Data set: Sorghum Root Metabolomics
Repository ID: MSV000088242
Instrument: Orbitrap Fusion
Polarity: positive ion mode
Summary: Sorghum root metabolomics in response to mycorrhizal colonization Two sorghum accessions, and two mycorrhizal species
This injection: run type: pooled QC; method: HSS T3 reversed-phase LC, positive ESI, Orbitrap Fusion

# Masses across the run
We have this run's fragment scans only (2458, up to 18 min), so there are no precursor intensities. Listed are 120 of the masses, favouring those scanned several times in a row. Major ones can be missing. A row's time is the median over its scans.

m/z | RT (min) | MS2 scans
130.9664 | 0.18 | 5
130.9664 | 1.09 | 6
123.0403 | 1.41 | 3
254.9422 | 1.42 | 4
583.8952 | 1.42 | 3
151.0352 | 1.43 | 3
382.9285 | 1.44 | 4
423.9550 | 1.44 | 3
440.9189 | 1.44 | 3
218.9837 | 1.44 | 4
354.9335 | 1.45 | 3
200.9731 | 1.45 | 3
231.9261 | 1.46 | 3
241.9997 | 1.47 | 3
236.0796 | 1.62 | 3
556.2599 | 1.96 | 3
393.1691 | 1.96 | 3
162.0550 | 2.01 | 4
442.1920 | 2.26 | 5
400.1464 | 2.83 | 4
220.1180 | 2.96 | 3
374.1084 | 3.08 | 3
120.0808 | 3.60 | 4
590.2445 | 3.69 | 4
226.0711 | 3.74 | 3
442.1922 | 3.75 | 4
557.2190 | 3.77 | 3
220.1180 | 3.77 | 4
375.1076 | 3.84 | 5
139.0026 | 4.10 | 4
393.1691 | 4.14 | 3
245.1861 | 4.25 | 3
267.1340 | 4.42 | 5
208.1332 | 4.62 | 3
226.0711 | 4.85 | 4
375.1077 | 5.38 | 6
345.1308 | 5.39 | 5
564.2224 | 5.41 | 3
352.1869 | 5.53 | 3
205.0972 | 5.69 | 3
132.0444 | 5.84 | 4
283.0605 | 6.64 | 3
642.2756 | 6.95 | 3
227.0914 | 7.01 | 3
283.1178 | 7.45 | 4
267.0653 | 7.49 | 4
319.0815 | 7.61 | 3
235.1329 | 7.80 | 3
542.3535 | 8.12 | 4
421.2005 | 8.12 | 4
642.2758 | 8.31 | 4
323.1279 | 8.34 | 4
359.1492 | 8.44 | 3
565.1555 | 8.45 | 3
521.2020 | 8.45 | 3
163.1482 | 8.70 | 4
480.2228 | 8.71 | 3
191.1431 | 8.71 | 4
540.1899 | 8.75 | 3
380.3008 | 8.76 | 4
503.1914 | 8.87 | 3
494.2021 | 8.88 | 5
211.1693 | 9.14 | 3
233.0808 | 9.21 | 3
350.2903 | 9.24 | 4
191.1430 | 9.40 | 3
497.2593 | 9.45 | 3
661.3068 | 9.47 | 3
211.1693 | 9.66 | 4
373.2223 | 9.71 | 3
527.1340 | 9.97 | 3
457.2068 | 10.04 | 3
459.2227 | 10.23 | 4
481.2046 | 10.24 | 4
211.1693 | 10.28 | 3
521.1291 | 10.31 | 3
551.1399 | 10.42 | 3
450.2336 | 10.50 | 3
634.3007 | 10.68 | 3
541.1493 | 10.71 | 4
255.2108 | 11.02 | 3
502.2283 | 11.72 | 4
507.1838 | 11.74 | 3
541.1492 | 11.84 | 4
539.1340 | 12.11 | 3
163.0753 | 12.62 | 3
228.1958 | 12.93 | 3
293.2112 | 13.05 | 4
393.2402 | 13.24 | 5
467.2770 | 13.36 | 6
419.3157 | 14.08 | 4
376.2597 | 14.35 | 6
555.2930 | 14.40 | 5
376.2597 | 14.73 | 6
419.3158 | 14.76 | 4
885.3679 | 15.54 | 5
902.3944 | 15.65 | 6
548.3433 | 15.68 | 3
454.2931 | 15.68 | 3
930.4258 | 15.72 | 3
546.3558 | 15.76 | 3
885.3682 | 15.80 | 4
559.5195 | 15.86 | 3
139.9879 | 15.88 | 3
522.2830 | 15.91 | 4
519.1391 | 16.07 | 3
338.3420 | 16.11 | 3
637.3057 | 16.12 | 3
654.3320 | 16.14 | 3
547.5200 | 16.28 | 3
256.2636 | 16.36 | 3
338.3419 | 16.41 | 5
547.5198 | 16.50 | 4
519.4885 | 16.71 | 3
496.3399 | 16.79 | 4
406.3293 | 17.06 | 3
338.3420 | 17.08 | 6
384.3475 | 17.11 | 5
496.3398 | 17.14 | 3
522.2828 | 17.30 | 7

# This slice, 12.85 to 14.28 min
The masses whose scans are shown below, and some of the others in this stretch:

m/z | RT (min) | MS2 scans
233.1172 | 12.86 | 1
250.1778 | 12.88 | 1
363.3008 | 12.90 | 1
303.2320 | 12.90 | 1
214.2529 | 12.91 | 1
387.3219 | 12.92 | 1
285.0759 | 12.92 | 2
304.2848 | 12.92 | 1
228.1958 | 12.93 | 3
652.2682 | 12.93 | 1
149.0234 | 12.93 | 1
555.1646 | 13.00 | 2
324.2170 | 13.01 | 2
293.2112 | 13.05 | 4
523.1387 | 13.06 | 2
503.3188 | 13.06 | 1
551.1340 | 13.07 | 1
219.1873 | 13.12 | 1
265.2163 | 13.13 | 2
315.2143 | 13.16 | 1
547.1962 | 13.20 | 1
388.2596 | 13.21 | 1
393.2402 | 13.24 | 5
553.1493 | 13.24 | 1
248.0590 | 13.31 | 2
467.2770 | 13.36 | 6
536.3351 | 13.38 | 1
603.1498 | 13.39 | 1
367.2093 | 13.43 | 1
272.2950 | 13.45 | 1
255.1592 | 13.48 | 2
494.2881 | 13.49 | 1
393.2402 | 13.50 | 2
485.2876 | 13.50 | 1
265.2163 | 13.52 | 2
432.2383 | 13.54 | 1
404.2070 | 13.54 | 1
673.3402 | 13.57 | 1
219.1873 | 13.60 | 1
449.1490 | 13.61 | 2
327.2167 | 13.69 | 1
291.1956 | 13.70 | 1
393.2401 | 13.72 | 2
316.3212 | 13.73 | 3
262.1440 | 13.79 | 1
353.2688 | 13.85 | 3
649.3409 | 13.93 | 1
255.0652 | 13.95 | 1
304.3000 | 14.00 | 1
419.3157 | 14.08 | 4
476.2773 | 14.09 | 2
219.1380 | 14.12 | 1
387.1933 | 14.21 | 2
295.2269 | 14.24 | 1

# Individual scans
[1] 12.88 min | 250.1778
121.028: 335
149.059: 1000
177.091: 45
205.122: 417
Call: Composition C13H25NNaO2+; not identified further. This ion alone may not settle the call. Much of the strong signal is not assigned to this ion.

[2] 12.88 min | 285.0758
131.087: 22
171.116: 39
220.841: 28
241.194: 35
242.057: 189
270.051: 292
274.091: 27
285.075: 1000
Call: Tentatively Acacetin, COc1ccc(-c2cc(=O)c3c(O)cc(O)cc3o2)cc1 or a related isomer (C16H12O5, [M+H]+). Estimated probability 0.52.
Structure candidates for C16H12O5 [M+H]+, most likely first:
Acacetin, COc1ccc(-c2cc(=O)c3c(O)cc(O)cc3o2)cc1: 20%
Genkwanin, COc1cc(O)c2c(=O)cc(-c3ccc(O)cc3)oc2c1: 8%
not listed: 72%
Fragment ions:
m/z 285.075 C16H13O5+ precursor
m/z 270.051 C15H10O5+•
m/z 242.057 C14H10O4+•

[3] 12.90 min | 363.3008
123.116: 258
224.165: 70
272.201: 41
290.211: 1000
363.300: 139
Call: Likely formula C22H38N2O2 ([M+H]+, ion C22H39N2O2+). Estimated probability 0.79.
Structure candidates for C22H38N2O2 [M+H]+, most likely first:
CCOC(=O)C(CCN(CC)CC)(CCN(CC)CC)c1ccccc1: 13%
not listed: 87%
Fragment ions:
m/z 363.300 C22H39N2O2+ precursor
m/z 290.211 C18H28NO2+ (C4H11N lost)
m/z 123.116 C9H15+

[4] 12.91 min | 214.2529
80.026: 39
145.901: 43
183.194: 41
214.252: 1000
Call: Best ion formula, uncertain: C14H32N+.

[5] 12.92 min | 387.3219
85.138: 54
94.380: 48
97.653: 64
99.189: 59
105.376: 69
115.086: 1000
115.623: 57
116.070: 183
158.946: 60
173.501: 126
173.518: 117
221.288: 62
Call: Likely formula C21H42N2O4 ([M+H]+, ion C21H43N2O4+). Estimated probability 0.83.
Fragment ions:
m/z 116.070 C5H10NO2+
m/z 115.086 C5H11N2O+

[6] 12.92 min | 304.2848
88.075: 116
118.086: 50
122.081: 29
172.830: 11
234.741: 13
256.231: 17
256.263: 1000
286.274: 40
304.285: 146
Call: Composition C17H38NO3+; not identified further. Estimated probability 1.00.
Fragment ions:
m/z 304.285 C17H38NO3+ precursor
m/z 256.263 C16H34NO+ (CH4O2 lost)
m/z 118.086 C5H12NO2+ (C12H26O lost)
m/z 88.075 C4H10NO+

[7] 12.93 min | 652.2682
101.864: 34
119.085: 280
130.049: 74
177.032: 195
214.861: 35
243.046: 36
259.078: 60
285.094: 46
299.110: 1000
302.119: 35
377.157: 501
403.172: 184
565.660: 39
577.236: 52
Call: By mass alone: 130.049 C5H8NO3+, 119.085 C9H11+.

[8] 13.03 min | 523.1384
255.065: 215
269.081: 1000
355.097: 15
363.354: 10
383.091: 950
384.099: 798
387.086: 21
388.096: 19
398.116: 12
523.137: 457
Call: Best ion formula, uncertain: C31H23O8+. Estimated probability 0.62.
Fragment ions:
m/z 523.137 C31H23O8+ precursor
m/z 384.099 C24H16O5+•
m/z 383.091 C24H15O5+ (C7H8O3 lost)
m/z 269.081 C16H13O4+
m/z 255.065 C15H11O4+

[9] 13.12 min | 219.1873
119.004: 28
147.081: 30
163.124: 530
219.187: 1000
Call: Likely formula C12H27OP ([M+H]+, ion C12H28OP+). Estimated probability 0.71.
Structure candidates for C12H27OP [M+H]+, most likely first:
Tributylphosphine oxide, CCCCP(=O)(CCCC)CCCC: 40%
not listed: 60%
Fragment ions:
m/z 219.187 C12H28OP+ precursor
m/z 163.124 C8H20OP+ (C4H8 lost)

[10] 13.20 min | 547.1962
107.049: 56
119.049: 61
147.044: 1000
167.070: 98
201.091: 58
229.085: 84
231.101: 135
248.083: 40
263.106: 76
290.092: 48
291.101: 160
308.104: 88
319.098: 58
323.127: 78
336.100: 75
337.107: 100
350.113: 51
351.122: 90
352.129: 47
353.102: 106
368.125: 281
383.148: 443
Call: Likely formula C31H30O9 ([M+H]+, ion C31H31O9+). Estimated probability 0.73.
Fragment ions:
m/z 383.148 C22H23O6+ (C9H8O3 lost)
m/z 353.102 C20H17O6+ (C11H14O3 lost)
m/z 351.122 C21H19O5+ (C10H12O4 lost)
m/z 323.127 C20H19O4+
m/z 291.101 C19H15O3+
m/z 263.106 C18H15O2+
m/z 231.101 C14H15O3+
m/z 229.085 C14H13O3+
m/z 201.091 C13H13O2+
m/z 167.070 C9H11O3+
m/z 147.044 C9H7O2+
m/z 119.049 C8H7O+
m/z 107.049 C7H7O+

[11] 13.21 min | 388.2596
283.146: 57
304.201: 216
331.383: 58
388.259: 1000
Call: Best ion formula, uncertain: C22H34N3O3+. Estimated probability 0.54.
Fragment ions:
m/z 388.259 C22H34N3O3+ precursor
m/z 304.201 C17H26N3O2+ (C5H8O lost)

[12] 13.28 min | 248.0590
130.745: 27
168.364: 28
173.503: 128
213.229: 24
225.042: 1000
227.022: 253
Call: Reads as siloxane background ion. This scan alone may not settle the call. Estimated probability 0.93.

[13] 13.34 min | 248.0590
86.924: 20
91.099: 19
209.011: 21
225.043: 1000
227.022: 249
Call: Reads as siloxane background ion. This scan alone may not settle the call. Estimated probability 0.93.

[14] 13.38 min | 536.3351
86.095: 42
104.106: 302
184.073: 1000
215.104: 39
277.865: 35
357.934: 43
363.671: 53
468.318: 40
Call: A weak lead: LPC 18:2;O, C26H50NO8P, [M+H]+. Estimated probability 0.93.
Fragment ions:
m/z 184.073 C5H15NO4P+
m/z 104.106 C5H14NO+
m/z 86.095 C5H12N+

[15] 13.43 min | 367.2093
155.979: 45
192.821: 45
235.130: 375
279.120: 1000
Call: Best ion formula, uncertain: C18H32NaO6+. Estimated probability 0.90.
Fragment ions:
m/z 279.120 C13H20NaO5+ (C5H12O lost)
m/z 235.130 C12H20NaO3+ (C6H12O3 lost)

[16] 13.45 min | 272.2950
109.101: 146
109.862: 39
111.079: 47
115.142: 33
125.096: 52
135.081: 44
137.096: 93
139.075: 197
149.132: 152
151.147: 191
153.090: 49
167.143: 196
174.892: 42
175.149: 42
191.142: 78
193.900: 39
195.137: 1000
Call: No confident match or formula.

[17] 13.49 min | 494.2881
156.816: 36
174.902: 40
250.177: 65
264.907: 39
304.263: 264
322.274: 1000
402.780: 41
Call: Tentative formulas, best first: C23H45NO8P+ 0.33.

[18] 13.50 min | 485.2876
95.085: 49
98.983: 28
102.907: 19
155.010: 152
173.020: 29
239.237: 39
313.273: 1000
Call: A weak lead: LPG 16:0, C22H45O9P, [M+H]+. Estimated probability 0.70.
Fragment ions:
m/z 313.273 C19H37O3+ (C3H9O6P lost)
m/z 155.010 C3H8O5P+
m/z 95.085 C7H11+

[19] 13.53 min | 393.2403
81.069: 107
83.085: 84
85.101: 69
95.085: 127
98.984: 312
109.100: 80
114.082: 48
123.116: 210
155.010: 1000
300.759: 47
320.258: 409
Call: Composition C19H38O6P+; not identified further. Estimated probability 0.99. Class: Glycerophospholipids.
Fragment ions:
m/z 155.010 C3H8O5P+
m/z 123.116 C9H15+
m/z 109.100 C8H13+
m/z 98.984 H4O4P+
m/z 95.085 C7H11+
m/z 85.101 C6H13+
m/z 83.085 C6H11+
m/z 81.069 C6H9+

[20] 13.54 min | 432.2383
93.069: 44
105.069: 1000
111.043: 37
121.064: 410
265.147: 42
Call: Best ion formula, uncertain: C24H34NO6+. Estimated probability 0.85.
Fragment ions:
m/z 121.064 C8H9O+
m/z 105.069 C8H9+
m/z 93.069 C7H9+

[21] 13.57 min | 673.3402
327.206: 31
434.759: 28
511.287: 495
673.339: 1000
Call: Best ion formula, uncertain: C31H54NaO14+. Estimated probability 0.83.
Fragment ions:
m/z 673.339 C31H54NaO14+ precursor
m/z 511.287 C25H44NaO9+ (C6H10O5 lost)

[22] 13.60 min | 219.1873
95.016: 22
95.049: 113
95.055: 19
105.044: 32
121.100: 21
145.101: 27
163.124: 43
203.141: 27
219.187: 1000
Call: Losses from the precursor: C4H8 to 163.124. By mass alone: 105.044 C6H5N2+.

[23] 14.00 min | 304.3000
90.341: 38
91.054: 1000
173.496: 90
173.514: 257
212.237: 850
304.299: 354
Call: Benzododecinium, CCCCCCCCCCCC[N+](C)(C)Cc1ccccc1 or a close isomer (C21H38N, [M]+). Estimated probability 0.97. Class: Benzene and substituted derivatives.
Fragment ions:
m/z 304.299 C21H38N+ precursor
m/z 212.237 C14H30N+ (C7H8 lost)
m/z 91.054 C7H7+

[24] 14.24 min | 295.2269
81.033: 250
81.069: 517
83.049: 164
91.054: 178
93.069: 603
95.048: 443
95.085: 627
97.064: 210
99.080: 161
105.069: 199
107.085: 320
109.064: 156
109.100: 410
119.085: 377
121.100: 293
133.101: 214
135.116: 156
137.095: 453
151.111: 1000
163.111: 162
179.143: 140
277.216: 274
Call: Likely formula C18H30O3 ([M+H]+, ion C18H31O3+). Estimated probability 0.92. Class: Fatty Acyls.
Fragment ions:
m/z 277.216 C18H29O2+ (H2O lost)
m/z 179.143 C12H19O+ (C6H12O2 lost)
m/z 163.111 C11H15O+ (C7H16O2 lost)
m/z 151.111 C10H15O+ (C8H16O2 lost)
m/z 137.095 C9H13O+ (C9H18O2 lost)
m/z 135.116 C10H15+ (C8H16O3 lost)
m/z 133.101 C10H13+ (C8H18O3 lost)
m/z 121.100 C9H13+ (C9H18O3 lost)
m/z 119.085 C9H11+ (C9H20O3 lost)
m/z 109.100 C8H13+ (C10H18O3 lost)
m/z 109.064 C7H9O+ (C11H22O2 lost)
m/z 107.085 C8H11+ (C10H20O3 lost)
m/z 105.069 C8H9+ (C10H22O3 lost)
m/z 99.080 C6H11O+ (C12H20O2 lost)
m/z 97.064 C6H9O+ (C12H22O2 lost)
m/z 95.085 C7H11+
m/z 95.048 C6H7O+
m/z 93.069 C7H9+
m/z 91.054 C7H7+
m/z 83.049 C5H7O+
m/z 81.069 C6H9+
m/z 81.033 C5H5O+

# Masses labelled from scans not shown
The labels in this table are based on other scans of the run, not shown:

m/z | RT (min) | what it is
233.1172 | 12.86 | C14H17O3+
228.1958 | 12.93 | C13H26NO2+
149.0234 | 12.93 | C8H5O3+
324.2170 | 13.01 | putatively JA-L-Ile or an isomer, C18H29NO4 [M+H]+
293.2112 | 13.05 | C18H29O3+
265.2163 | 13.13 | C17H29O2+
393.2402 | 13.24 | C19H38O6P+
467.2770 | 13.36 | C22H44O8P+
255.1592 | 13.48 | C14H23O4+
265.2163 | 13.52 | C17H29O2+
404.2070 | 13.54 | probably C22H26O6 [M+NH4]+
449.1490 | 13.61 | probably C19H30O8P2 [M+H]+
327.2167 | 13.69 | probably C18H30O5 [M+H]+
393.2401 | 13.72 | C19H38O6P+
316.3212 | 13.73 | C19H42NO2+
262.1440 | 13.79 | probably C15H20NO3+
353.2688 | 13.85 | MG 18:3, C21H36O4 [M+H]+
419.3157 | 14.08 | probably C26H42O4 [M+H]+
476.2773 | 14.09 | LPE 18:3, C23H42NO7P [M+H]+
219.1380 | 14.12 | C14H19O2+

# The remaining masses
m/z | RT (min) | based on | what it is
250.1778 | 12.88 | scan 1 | probably C13H25NNaO2+ (the spectrum may be mixed)
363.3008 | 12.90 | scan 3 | probably C22H38N2O2 [M+H]+
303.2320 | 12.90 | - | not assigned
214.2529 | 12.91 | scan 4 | tentatively C14H32N+
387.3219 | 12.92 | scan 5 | probably C21H42N2O4 [M+H]+
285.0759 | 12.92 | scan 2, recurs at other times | tentatively Acacetin or an isomer, C16H12O5 [M+H]+ (perhaps background, or a peak's tail)
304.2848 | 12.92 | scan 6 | C17H38NO3+
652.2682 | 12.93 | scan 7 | not assigned
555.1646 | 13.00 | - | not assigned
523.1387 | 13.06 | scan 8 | tentatively C31H23O8+
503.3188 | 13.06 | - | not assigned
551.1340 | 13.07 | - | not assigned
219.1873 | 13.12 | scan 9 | probably C12H27OP [M+H]+
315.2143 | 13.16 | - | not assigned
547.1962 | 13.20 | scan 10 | probably C31H30O9 [M+H]+
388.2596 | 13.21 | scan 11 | tentatively C22H34N3O3+
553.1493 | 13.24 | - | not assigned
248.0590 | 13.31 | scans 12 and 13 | probably a siloxane background ion
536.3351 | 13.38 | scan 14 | tentatively LPC 18:2;O, C26H50NO8P [M+H]+
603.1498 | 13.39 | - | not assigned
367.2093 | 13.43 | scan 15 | tentatively C18H32NaO6+
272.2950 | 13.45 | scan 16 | not assigned
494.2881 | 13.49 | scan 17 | not assigned
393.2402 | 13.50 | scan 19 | C19H38O6P+
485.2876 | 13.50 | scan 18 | tentatively LPG 16:0, C22H45O9P [M+H]+
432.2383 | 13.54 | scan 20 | tentatively C24H34NO6+
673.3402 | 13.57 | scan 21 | tentatively C31H54NaO14+
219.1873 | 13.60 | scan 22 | not assigned
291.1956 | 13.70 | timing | probably [M+H-2H2O]+ of the molecule that gives 327.2167 (C18H30O5)
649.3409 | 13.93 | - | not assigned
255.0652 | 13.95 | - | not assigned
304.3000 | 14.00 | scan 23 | Benzododecinium or an isomer, C21H38N [M]+, usually a lab contaminant
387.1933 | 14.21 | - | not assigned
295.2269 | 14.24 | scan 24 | probably C18H30O3 [M+H]+

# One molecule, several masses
- At 13.69 min, 2 masses probably come from one molecule, C18H30O5: 327.2167 [M+H]+ and 291.1956 [M+H-2H2O]+.